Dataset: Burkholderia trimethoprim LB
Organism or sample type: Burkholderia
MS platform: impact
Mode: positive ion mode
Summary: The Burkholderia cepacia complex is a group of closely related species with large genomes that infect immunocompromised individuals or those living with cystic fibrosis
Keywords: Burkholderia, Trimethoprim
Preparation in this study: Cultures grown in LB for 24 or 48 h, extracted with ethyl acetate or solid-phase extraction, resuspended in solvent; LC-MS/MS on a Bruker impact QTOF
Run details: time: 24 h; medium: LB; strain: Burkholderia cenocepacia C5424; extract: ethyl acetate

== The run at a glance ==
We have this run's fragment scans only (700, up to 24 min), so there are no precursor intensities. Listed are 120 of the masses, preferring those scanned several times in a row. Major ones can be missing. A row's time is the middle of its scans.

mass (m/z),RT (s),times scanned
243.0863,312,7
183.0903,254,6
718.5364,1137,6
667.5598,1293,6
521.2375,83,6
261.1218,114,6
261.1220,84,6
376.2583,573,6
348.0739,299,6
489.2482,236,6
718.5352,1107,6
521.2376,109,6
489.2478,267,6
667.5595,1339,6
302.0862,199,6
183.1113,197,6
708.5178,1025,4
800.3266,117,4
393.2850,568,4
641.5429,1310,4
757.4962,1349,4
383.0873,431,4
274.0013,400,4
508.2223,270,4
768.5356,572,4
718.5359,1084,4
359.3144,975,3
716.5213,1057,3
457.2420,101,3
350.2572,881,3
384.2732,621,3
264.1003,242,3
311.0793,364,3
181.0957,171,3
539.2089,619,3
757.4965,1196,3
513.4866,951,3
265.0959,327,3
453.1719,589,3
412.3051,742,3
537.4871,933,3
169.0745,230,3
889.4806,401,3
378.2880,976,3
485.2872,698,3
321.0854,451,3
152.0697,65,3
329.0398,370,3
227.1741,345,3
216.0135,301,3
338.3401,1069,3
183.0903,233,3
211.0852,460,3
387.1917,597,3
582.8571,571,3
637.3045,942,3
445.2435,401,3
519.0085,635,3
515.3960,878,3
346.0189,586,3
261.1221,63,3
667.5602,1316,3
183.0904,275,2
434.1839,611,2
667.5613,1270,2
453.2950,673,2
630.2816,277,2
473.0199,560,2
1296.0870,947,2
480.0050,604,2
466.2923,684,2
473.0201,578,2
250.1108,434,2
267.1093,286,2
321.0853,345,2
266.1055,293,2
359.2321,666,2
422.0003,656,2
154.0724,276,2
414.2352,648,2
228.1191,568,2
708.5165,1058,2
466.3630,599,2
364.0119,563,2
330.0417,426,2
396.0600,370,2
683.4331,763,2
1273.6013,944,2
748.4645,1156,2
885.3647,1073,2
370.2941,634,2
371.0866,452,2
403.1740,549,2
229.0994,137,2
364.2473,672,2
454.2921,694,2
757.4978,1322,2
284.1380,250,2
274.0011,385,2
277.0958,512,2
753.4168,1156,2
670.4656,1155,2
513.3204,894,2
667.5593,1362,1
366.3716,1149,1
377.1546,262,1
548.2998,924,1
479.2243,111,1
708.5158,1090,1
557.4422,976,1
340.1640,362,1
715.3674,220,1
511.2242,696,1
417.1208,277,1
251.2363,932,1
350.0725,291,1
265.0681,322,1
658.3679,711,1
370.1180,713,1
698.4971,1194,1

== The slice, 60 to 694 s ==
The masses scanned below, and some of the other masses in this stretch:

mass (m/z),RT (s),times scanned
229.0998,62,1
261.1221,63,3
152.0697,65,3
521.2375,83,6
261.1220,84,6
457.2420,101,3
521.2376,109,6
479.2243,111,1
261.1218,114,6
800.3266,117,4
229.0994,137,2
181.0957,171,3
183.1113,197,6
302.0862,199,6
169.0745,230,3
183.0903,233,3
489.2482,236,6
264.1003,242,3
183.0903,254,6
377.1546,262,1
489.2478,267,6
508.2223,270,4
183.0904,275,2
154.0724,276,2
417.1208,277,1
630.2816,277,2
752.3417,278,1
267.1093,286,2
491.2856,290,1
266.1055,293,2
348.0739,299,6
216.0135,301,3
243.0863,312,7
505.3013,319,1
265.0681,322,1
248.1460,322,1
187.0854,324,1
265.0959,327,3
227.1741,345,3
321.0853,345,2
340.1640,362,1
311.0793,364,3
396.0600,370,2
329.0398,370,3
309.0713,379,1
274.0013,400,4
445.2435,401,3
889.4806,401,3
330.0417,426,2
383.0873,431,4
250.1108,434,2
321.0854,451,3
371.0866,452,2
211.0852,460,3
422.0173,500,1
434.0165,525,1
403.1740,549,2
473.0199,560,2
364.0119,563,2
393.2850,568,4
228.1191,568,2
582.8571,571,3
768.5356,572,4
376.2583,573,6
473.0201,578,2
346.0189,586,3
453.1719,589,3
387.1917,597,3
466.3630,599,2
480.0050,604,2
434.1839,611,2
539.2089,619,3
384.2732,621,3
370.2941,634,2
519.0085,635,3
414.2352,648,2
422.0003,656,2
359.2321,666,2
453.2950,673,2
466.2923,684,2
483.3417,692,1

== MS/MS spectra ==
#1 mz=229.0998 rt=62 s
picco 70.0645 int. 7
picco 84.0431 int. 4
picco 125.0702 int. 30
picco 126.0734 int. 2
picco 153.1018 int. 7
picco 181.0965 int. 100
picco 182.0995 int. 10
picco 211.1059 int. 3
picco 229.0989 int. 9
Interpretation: [M+H]+ of C10H16N2O2S; a weak lead is cyclo(methionylpropyl), CSCCC1NC(=O)C2CCCN2C1=O or something close to it. (p = 0.60).
Peaks:
  m/z 70.0645 C4H8N+
  m/z 125.0702 C6H9N2O+
  m/z 153.1018 C8H13N2O+
  m/z 181.0965 C9H13N2O2+
  m/z 229.0989 C10H17N2O2S+ (precursor)

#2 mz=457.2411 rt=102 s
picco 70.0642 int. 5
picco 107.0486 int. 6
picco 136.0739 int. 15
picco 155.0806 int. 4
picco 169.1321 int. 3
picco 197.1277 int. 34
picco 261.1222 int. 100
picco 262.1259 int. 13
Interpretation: [M+H]+ of C24H32N4O5; a weak lead is Mabetailiamide, CC(C)C1NC(=O)C2CCCN2C(=O)C(Cc2ccc(O)cc2)NC(=O)C2CCCN2C1=O or something close to it. (p = 0.60).
Peaks:
  m/z 70.0642 C4H8N+
  m/z 107.0486 C7H7O+
  m/z 136.0739 C8H10NO+
  m/z 155.0806 C7H11N2O2+
  m/z 197.1277 C10H17N2O2+
  m/z 261.1222 C14H17N2O3+

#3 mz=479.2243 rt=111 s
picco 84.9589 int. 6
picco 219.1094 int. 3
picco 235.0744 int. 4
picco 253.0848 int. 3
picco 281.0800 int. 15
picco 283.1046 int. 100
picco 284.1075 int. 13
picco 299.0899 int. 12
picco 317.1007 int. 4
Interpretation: [M+Na]+ of C24H32N4O5; a weak lead is Mabetailiamide, CC(C)C1NC(=O)C2CCCN2C(=O)C(Cc2ccc(O)cc2)NC(=O)C2CCCN2C1=O or something close to it. (p = 0.50). Class: Carboxylic acids and derivatives. Another ion of the same compound would help confirm this.
Peaks:
  m/z 281.0800 C17H13O4+

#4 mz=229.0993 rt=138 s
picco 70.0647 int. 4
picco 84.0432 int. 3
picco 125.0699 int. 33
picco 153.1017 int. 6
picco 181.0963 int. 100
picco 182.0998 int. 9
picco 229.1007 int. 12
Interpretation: [M+H]+ of C10H16N2O2S; a weak lead is cyclo(methionylpropyl), CSCCC1NC(=O)C2CCCN2C1=O or something close to it. (p = 0.60).
Peaks:
  m/z 125.0699 C6H9N2O+
  m/z 153.1017 C8H13N2O+
  m/z 181.0963 C9H13N2O2+
  m/z 229.1007 C10H17N2O2S+ (precursor)

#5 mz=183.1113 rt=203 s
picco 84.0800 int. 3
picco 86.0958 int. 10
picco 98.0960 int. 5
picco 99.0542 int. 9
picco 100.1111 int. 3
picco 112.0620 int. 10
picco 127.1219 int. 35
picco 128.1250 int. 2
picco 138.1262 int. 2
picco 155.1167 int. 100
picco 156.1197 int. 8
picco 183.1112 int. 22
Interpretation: Ion C9H15N2O2+, likely [M+H]+ of C9H14N2O2; structure open. (p = 0.78).
Peaks:
  m/z 86.0958 C5H12N+
  m/z 98.0960 C6H12N+
  m/z 99.0542 C4H7N2O+
  m/z 127.1219 C7H15N2+
  m/z 155.1167 C8H15N2O+
  m/z 183.1112 C9H15N2O2+ (precursor)
Candidates for C9H14N2O2 [M+H]+, with the chance of each:
  Cyclo(dehydroala-Leu), C=C1NC(=O)C(CC(C)C)NC1=O: 25%
  Brevibactin B, CC=C1NC(=O)C(C(C)C)NC1=O: 4%
  other: 71%

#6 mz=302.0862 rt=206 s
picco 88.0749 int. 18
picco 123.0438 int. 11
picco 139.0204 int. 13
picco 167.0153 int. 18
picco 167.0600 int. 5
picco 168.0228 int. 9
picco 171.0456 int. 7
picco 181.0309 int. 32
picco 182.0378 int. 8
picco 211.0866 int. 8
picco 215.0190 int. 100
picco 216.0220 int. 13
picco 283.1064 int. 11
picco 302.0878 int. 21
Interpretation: Ion C13H20NO3S2+, likely [M+H]+ of C13H19NO3S2; structure open. (p = 0.73).
Peaks:
  m/z 88.0749 C4H10NO+
  m/z 123.0438 C7H7O2+
  m/z 139.0204 C7H7OS+
  m/z 167.0153 C8H7O2S+
  m/z 171.0456 C8H11O2S+
  m/z 181.0309 C9H9O2S+
  m/z 215.0190 C9H11O2S2+
  m/z 302.0878 C13H20NO3S2+ (precursor)

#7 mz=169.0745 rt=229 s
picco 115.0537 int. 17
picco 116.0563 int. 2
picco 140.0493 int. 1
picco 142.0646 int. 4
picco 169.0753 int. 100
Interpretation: [M+H]+ of C11H8N2; best candidate, uncertain: Norharman, c1ccc2c(c1)[nH]c1cnccc12. (p = 0.54). Class: Indoles and derivatives.
Peaks:
  m/z 115.0537 C9H7+
  m/z 140.0493 C10H6N+
  m/z 142.0646 C10H8N+
  m/z 169.0753 C11H9N2+ (precursor)
Candidates for C11H8N2 [M+H]+, with the chance of each:
  Norharman, c1ccc2c(c1)[nH]c1cnccc12: 54%
  5-Carboline, c1ccc2c(c1)[nH]c1ccncc12: 4%
  other: 42%

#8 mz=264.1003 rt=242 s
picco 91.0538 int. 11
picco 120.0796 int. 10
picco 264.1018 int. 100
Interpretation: The ion is C17H14NO2+. A better scan would help confirm this. (p = 0.95).
Peaks:
  m/z 91.0538 C7H7+
  m/z 264.1018 C17H14NO2+ (precursor)

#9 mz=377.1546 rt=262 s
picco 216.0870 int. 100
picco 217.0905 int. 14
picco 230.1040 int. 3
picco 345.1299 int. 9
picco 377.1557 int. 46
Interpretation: Ion C16H21N6O5+, likely [M+H]+ of C16H20N6O5; structure open. (p = 0.75).
Peaks:
  m/z 345.1299 C15H17N6O4+
  m/z 377.1557 C16H21N6O5+ (precursor)
Candidates for C16H20N6O5 [M+H]+, with the chance of each:
  COC(=O)NC(CCc1c(C)nc2n(C)c3nc[nH]c3c(=O)n12)C(=O)OC: 48%
  other: 52%

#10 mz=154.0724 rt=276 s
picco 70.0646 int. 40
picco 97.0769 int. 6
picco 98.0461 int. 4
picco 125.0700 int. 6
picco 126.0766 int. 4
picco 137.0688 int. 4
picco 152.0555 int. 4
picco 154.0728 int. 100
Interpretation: Mass differences fit CO to 126.0766. No confident formula. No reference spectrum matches.

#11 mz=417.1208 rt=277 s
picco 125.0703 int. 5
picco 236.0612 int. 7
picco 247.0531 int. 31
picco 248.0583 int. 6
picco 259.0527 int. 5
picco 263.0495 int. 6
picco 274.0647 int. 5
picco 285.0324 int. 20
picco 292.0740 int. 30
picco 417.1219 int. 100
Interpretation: Candidate ion formulas, none certain: C19H21N4O5S+, score 0.31. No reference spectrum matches.

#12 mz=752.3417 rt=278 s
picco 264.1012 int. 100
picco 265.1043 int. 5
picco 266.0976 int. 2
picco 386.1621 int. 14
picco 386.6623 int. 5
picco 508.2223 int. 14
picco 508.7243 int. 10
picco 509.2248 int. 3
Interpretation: Best ion formula, uncertain: C35H51N7NaO8S+. Another ion of the same compound would help confirm this. (p = 0.65)

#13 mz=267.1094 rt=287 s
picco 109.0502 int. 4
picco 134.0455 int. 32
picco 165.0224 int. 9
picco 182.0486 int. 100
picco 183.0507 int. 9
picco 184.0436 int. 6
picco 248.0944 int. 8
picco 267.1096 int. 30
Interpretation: [M+H]+ of C11H15N5OS; best candidate, uncertain: CSc1nc(NCC=C(C)CO)c2[nH]cnc2n1. (p = 0.66) Class: Imidazopyrimidines. What was isolated is the M+1 isotope of that ion.

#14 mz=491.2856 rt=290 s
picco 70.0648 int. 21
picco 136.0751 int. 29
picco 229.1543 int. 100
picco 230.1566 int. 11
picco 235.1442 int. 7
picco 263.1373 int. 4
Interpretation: [M+H]+ of C25H38N4O6; a weak lead is tyrosyl-l-valyl-l-prolyl-l-leucine, CC(C)CC(NC(=O)C1CCCN1C(=O)C(NC(=O)C(N)Cc1ccc(O)cc1)C(C)C)C(=O)O or something close to it. (p = 0.52).
Peaks:
  m/z 70.0648 C4H8N+
  m/z 136.0751 C8H10NO+
  m/z 229.1543 C11H21N2O3+
  m/z 235.1442 C13H19N2O2+
  m/z 263.1373 C14H19N2O3+
Candidates for C25H38N4O6 [M+H]+, with the chance of each:
  tyrosyl-l-valyl-l-prolyl-l-leucine, CC(C)CC(NC(=O)C1CCCN1C(=O)C(NC(=O)C(N)Cc1ccc(O)cc1)C(C)C)C(=O)O: 45%
  CCC(C)C(NC(=O)C1CCCN1C(=O)C(NC(=O)C(N)Cc1ccc(O)cc1)C(C)C)C(=O)O (in silico): 4%
  other: 51%

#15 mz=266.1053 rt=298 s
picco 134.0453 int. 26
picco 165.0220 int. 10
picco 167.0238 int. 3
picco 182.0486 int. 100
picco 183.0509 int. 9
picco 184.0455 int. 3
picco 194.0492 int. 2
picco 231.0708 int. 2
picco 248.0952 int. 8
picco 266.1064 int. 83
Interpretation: [M+H]+ of C11H15N5OS, probably CSc1nc(NCC=C(C)CO)c2[nH]cnc2n1. (p = 0.73).
Peaks:
  m/z 134.0453 C5H4N5+
  m/z 165.0220 C6H5N4S+
  m/z 182.0486 C6H8N5S+
  m/z 248.0952 C11H14N5S+
  m/z 266.1064 C11H16N5OS+ (precursor)
Candidates for C11H15N5OS [M+H]+, with the chance of each:
  CSc1nc(NCC=C(C)CO)c2[nH]cnc2n1: 73%
  other: 27%

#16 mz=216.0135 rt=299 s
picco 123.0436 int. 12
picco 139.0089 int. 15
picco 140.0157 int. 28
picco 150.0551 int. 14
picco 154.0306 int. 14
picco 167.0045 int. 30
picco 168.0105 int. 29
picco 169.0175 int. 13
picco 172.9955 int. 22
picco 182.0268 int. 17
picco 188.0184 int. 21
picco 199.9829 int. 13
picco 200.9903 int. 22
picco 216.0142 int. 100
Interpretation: Ion C8H10NO2S2+, likely [M+H]+ of C8H9NO2S2; structure open. (p = 0.94).
Peaks:
  m/z 123.0436 C7H7O2+
  m/z 140.0157 C6H6NOS+
  m/z 150.0551 C8H8NO2+
  m/z 154.0306 C7H8NOS+
  m/z 168.0105 C7H6NO2S+
  m/z 182.0268 C8H8NO2S+
  m/z 188.0184 C7H10NOS2+
  m/z 199.9829 C7H6NO2S2+
  m/z 216.0142 C8H10NO2S2+ (precursor)
Candidates for C8H9NO2S2 [M+H]+, with the chance of each:
  CSC1=CC(=O)C(N)=C(SC)C1=O (in silico): 8%
  CSC1=C(SC)C(=O)C(N)=CC1=O (in silico): 7%
  other: 85%

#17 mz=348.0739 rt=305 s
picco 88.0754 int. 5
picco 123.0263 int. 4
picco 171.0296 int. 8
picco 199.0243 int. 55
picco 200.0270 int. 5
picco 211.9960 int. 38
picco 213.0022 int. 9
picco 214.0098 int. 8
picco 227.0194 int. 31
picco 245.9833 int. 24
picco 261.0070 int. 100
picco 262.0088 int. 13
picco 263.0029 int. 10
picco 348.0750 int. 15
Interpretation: Best ion formula, uncertain: C14H22NO3S3+. (p = 0.87).
Peaks:
  m/z 88.0754 C4H10NO+
  m/z 123.0263 C7H7S+
  m/z 171.0296 C8H11S2+
  m/z 199.0243 C9H11OS2+
  m/z 227.0194 C10H11O2S2+
  m/z 261.0070 C10H13O2S3+
  m/z 348.0750 C14H22NO3S3+ (precursor)

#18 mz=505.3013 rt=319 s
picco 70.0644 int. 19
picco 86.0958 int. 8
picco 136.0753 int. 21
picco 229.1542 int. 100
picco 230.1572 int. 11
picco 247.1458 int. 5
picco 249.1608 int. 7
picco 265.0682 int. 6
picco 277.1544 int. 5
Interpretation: [M+H]+ of C26H40N4O6; a weak lead is CCC(C)C(NC(=O)C1CCCN1C(=O)C(NC(=O)C(N)Cc1ccc(O)cc1)C(C)CC)C(=O)O or something close to it. (p = 0.53).
Peaks:
  m/z 70.0644 C4H8N+
  m/z 86.0958 C5H12N+
  m/z 136.0753 C8H10NO+
  m/z 229.1542 C11H21N2O3+
  m/z 247.1458 C19H19+
  m/z 249.1608 C19H21+
  m/z 277.1544 C15H21N2O3+

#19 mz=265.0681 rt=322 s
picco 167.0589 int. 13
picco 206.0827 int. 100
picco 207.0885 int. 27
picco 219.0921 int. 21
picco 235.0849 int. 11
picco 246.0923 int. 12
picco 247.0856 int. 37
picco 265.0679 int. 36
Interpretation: The ion is C12H10N4NaO2+. Another ion of the same compound would help confirm this.

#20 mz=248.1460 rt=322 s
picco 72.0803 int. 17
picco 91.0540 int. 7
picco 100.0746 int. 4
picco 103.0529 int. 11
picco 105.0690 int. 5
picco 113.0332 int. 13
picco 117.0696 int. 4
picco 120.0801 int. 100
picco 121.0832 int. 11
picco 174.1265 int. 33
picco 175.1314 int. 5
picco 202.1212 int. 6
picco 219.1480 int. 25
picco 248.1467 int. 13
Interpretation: Best ion formula, uncertain: C14H19N2O2+. What was isolated is the M+1 isotope of that ion. (p = 0.62)

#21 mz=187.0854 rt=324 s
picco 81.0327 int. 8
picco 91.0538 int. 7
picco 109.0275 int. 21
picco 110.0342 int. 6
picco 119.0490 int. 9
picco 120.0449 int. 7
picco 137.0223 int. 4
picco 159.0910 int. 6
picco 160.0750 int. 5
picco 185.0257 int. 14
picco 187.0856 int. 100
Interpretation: The ion is C11H11N2O+. A better scan would help confirm this.

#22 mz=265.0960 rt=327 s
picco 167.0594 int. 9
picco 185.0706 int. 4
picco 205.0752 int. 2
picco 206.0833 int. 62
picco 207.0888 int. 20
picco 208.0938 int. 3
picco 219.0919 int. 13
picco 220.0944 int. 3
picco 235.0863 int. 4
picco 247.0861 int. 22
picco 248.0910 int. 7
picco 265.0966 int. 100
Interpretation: [M+H]+ of C16H12N2O2, probably Perlolyrine, OCc1ccc(-c2nccc3c2[nH]c2ccccc23)o1. (p = 0.74).
Peaks:
  m/z 167.0594 C11H7N2+
  m/z 185.0706 C11H9N2O+
  m/z 219.0919 C15H11N2+
  m/z 235.0863 C15H11N2O+
  m/z 247.0861 C16H11N2O+
  m/z 265.0966 C16H13N2O2+ (precursor)
Candidates for C16H12N2O2 [M+H]+, with the chance of each:
  Perlolyrine, OCc1ccc(-c2nccc3c2[nH]c2ccccc23)o1: 74%
  other: 26%

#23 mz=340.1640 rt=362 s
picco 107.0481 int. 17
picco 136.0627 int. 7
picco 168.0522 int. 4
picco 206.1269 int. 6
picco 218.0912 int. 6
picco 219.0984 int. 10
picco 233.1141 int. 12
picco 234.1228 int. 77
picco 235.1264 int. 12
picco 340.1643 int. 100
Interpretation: Ion C19H22N3O3+, likely [M+H]+ of C19H21N3O3; structure open. (p = 0.82).
Peaks:
  m/z 107.0481 C7H7O+
  m/z 206.1269 C11H16N3O+
  m/z 218.0912 C11H12N3O2+
  m/z 234.1228 C12H16N3O2+
  m/z 340.1643 C19H22N3O3+ (precursor)

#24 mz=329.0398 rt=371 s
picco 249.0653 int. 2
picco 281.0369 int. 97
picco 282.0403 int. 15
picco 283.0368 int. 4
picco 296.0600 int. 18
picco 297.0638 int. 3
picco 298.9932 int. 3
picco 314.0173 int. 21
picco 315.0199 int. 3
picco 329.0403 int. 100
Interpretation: Best ion formula, uncertain: C16H13N2O2S2+. (p = 0.53).
Peaks:
  m/z 281.0369 C15H9N2O2S+
  m/z 283.0368 C15H11N2S2+
  m/z 329.0403 C16H13N2O2S2+ (precursor)

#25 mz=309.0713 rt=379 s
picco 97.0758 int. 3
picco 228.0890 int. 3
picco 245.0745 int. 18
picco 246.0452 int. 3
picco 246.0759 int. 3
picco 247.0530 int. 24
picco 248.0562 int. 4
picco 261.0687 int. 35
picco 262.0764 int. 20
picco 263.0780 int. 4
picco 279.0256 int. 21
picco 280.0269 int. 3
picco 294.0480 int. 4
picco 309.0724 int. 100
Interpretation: Mass differences fit CH4S to 261.0687. By mass alone: 97.0758 C5H9N2+. Candidate ion formulas, none certain: C14H17N2O2S2+, score 0.45; C13H13N2O7+, score 0.20. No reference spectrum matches.

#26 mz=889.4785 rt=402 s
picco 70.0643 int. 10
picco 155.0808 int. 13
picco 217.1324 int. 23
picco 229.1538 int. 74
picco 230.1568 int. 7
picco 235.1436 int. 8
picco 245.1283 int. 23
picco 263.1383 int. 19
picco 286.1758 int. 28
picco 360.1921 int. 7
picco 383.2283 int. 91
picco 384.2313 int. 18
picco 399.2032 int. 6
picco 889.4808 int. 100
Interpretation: [M+H]+ of C46H64N8O10; a weak lead is CCC(C)C(NC(=O)C1CCCN1C(=O)CNC(=O)C1CCCN1C(=O)C(Cc1ccccc1)NC(=O)C1CCCN1C(=O)C(Cc1ccc(O)cc1)NC(=O)C(N)C(C)C)C(=O)O or something close to it. (p = 0.51). Class: Carboxylic acids and derivatives.
Peaks:
  m/z 70.0643 C4H8N+
  m/z 155.0808 C7H11N2O2+
  m/z 217.1324 C13H17N2O+
  m/z 229.1538 C11H21N2O3+
  m/z 235.1436 C13H19N2O2+
  m/z 263.1383 C14H19N2O3+
  m/z 889.4808 C46H65N8O10+ (precursor)
Candidates for C46H64N8O10 [M+H]+, with the chance of each:
  CCC(C)C(NC(=O)C1CCCN1C(=O)CNC(=O)C1CCCN1C(=O)C(Cc1ccccc1)NC(=O)C1CCCN1C(=O)C(Cc1ccc(O)cc1)NC(=O)C(N)C(C)C)C(=O)O: 37%
  CCC(C)C(NC(=O)C1CCCN1C(=O)CNC(=O)C1CCCN1C(=O)C(Cc1ccccc1)NC(=O)C1CCCN1C(=O)C(NC(=O)C(N)Cc1ccc(O)cc1)C(C)C)C(=O)O (in silico): 3%
  other: 60%

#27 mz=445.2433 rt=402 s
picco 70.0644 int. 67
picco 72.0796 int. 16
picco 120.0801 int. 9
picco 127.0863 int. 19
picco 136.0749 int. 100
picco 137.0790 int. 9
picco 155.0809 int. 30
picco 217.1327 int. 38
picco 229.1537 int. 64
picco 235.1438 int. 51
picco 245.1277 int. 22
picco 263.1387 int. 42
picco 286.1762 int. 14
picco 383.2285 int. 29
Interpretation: By mass alone: 120.0801 C8H10N+, 72.0796 C4H10N+, 70.0644 C4H8N+. Often a marker: 70.0644 (proline immonium); isomers are possible. Candidate ion formulas, none certain: C23H33N4O5+, score 0.13. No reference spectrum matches.

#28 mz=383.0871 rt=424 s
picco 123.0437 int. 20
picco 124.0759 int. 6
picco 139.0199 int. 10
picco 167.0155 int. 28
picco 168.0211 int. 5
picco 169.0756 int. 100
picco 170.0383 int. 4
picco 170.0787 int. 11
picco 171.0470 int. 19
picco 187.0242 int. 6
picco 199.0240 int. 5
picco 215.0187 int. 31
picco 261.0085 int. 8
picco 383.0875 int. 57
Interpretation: By mass alone: 124.0759 C7H10NO+. Candidate ion formulas, none certain: C16H19N2O7S+, score 0.16. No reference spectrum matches.

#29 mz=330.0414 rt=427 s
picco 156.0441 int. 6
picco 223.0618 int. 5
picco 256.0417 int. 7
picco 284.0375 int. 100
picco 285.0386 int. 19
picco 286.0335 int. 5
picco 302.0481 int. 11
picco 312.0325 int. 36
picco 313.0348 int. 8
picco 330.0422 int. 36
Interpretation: Mass differences fit H2O to 312.0325, CO to 302.0481, CH2O2 to 284.0375. Candidate ion formulas, none certain: C16H10ClFN3O2+, score 0.57. Top candidate: [M+H]+ of C16H9ClFN3O2. Under C16H10ClFN3O2+: fragment formulas: 312.0325 C16H8ClFN3O+, 302.0481 C15H10ClFN3O+, 286.0335 C14H9ClN3O2+, 284.0375 C15H8ClFN3+. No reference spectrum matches.

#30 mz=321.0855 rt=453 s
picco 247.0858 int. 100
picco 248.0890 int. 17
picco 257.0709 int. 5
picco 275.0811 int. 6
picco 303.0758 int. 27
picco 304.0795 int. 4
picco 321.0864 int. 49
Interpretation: Ion C18H13N2O4+, likely [M+H]+ of C18H12N2O4; structure open. (p = 0.73).
Peaks:
  m/z 247.0858 C16H11N2O+
  m/z 257.0709 C17H9N2O+
  m/z 275.0811 C17H11N2O2+
  m/z 303.0758 C18H11N2O3+
  m/z 321.0864 C18H13N2O4+ (precursor)

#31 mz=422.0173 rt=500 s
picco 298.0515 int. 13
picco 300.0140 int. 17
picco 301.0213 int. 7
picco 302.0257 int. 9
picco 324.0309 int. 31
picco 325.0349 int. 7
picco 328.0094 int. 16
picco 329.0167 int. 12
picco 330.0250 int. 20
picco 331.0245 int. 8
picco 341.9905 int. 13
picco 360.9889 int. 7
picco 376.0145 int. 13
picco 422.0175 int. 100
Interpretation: Mass differences fit CH2O2 to 376.0145. Candidate ion formulas, none certain: C18H14ClNO7P+, score 0.13. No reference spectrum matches.

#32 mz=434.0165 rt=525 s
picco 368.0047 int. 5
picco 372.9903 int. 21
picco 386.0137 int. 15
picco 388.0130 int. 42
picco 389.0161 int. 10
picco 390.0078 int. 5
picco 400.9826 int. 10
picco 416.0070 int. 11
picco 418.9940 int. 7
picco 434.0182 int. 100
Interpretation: Mass differences fit H2O to 416.0070, CH2O2 to 388.0130, CH4S to 386.0137. No confident formula. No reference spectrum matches.

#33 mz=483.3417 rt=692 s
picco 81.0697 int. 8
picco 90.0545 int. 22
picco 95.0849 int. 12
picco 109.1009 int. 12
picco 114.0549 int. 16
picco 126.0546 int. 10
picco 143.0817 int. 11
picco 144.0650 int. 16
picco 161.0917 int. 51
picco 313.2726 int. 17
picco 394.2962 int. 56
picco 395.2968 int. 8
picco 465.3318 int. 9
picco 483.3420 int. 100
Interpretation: Best ion formula, uncertain: C26H47N2O6+. This spectrum alone may not be enough to confirm it. (p = 0.66).
Peaks:
  m/z 81.0697 C6H9+
  m/z 90.0545 C3H8NO2+
  m/z 95.0849 C7H11+
  m/z 109.1009 C8H13+
  m/z 114.0549 C5H8NO2+
  m/z 126.0546 C6H8NO2+
  m/z 143.0817 C6H11N2O2+
  m/z 144.0650 C6H10NO3+
  m/z 161.0917 C6H13N2O3+
  m/z 313.2726 C19H37O3+
  m/z 465.3318 C26H45N2O5+
  m/z 483.3420 C26H47N2O6+ (precursor)
Candidates for C26H43NO6 [M+NH4]+, with the chance of each:
  glycohyocholic acid, CC(CCC(=O)NCC(=O)O)C1CCC2C3C(O)C(O)C4CC(O)CCC4(C)C3CCC12C: 9%
  CC(CCC(=O)NCC(=O)O)C1CCC2C3(O)CCC4CC(O)CCC4(C)C3CC(O)C12C: 5%
  glycocholic acid, CC(CCC(=O)NCC(=O)O)C1CCC2C3C(O)CC4CC(O)CCC4(C)C3CC(O)C12C: 4%
  other: 82%

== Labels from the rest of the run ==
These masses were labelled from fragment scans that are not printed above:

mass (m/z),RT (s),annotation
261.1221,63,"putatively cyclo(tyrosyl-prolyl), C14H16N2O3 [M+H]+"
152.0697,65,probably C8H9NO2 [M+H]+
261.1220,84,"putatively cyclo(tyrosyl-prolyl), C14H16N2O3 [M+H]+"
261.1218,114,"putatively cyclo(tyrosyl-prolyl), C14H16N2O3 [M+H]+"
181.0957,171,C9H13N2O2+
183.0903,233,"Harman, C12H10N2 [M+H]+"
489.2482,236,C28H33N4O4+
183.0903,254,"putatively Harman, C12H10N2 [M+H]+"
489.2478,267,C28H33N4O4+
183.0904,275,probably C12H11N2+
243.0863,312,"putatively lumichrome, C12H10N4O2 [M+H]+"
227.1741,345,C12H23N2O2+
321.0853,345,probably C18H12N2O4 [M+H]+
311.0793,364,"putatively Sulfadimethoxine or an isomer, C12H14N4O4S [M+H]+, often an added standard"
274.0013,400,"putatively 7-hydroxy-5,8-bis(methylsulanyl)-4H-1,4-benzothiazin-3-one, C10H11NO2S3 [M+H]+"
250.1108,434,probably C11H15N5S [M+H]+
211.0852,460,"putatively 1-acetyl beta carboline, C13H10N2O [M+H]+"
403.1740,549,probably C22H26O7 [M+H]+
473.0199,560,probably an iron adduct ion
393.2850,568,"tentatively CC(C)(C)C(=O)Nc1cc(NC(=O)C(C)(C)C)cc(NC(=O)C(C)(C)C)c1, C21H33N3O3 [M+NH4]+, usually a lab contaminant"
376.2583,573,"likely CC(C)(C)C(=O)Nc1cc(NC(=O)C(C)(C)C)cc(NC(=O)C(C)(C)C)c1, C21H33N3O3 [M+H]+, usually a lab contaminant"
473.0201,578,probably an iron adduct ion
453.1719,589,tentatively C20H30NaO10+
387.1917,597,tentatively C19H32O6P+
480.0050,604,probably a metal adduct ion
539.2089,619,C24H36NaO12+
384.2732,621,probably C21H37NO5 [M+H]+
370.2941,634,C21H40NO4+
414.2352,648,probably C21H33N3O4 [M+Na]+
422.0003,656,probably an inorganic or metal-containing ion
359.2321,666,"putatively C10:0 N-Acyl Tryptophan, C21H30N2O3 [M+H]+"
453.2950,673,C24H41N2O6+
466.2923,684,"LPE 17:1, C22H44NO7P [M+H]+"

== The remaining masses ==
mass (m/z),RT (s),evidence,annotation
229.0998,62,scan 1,"tentatively cyclo(methionylpropyl) or an isomer, C10H16N2O2S [M+H]+"
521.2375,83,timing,probably [2M+H]+ of the molecule that gives 261.1220 (putatively cyclo(tyrosyl-prolyl))
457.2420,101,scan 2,"tentatively Mabetailiamide or an isomer, C24H32N4O5 [M+H]+"
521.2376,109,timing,probably [2M+H]+ of the molecule that gives 261.1218 (putatively cyclo(tyrosyl-prolyl))
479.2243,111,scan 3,"tentatively Mabetailiamide or an isomer, C24H32N4O5 [M+Na]+"
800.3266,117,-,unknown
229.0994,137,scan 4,"tentatively cyclo(methionylpropyl) or an isomer, C10H16N2O2S [M+H]+"
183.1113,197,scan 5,probably C9H14N2O2 [M+H]+
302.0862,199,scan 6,probably C13H19NO3S2 [M+H]+
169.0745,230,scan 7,"tentatively Norharman, C11H8N2 [M+H]+"
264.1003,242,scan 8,probably C17H14NO2+
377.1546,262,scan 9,probably C16H20N6O5 [M+H]+
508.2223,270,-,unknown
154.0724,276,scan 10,unknown
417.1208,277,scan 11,unknown
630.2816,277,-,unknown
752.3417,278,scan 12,tentatively C35H51N7NaO8S+
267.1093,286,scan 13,perhaps an isotope peak of C11H16N5OS+
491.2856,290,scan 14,"tentatively tyrosyl-l-valyl-l-prolyl-l-leucine or an isomer, C25H38N4O6 [M+H]+"
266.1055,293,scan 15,"likely CSc1nc(NCC=C(C)CO)c2[nH]cnc2n1, C11H15N5OS [M+H]+"
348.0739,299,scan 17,tentatively C14H22NO3S3+
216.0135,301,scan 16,probably C8H9NO2S2 [M+H]+
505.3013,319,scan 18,"tentatively CCC(C)C(NC(=O)C1CCCN1C(=O)C(NC(=O)C(N)Cc1ccc(O)cc1)C(C)CC)C(=O)O or an isomer, C26H40N4O6 [M+H]+"
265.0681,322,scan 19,probably C12H10N4NaO2+
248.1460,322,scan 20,perhaps an isotope peak of C14H19N2O2+
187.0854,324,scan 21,probably C11H11N2O+
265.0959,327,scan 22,"likely Perlolyrine, C16H12N2O2 [M+H]+"
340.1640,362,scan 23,probably C19H21N3O3 [M+H]+
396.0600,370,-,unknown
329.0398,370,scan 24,tentatively C16H13N2O2S2+
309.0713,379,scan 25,unknown
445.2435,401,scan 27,unknown
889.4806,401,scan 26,"tentatively CCC(C)C(NC(=O)C1CCCN1C(=O)CNC(=O)C1CCCN1C(=O)C(Cc1ccccc1)NC(=O)C1CCCN1C(=O)C(Cc1ccc(O)cc1)NC(=O)C(N)C(C)C)C(=O)O or an isomer, C46H64N8O10 [M+H]+"
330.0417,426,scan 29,unknown
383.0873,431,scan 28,unknown
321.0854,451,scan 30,probably C18H12N2O4 [M+H]+
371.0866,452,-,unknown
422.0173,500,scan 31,unknown
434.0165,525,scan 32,unknown
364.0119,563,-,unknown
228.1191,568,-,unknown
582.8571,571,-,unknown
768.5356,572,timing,"probably [2M+NH4]+ of the molecule that gives 376.2583 (C21H33N3O3), usually a lab contaminant"
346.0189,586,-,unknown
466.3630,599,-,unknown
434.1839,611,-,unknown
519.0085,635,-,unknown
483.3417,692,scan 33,tentatively C26H47N2O6+

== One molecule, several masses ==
- At 84 s, 2 masses probably come from one molecule, putatively cyclo(tyrosyl-prolyl) (C14H16N2O3): 261.1220 [M+H]+ and 521.2375 [2M+H]+.
- At 114 s, 2 masses probably come from one molecule, putatively cyclo(tyrosyl-prolyl) (C14H16N2O3): 261.1218 [M+H]+ and 521.2376 [2M+H]+.
- At 573 s, 2 masses probably come from one molecule, likely CC(C)(C)C(=O)Nc1cc(NC(=O)C(C)(C)C)cc(NC(=O)C(C)(C)C)c1 (C21H33N3O3), usually a lab contaminant: 376.2583 [M+H]+ and 768.5356 [2M+NH4]+.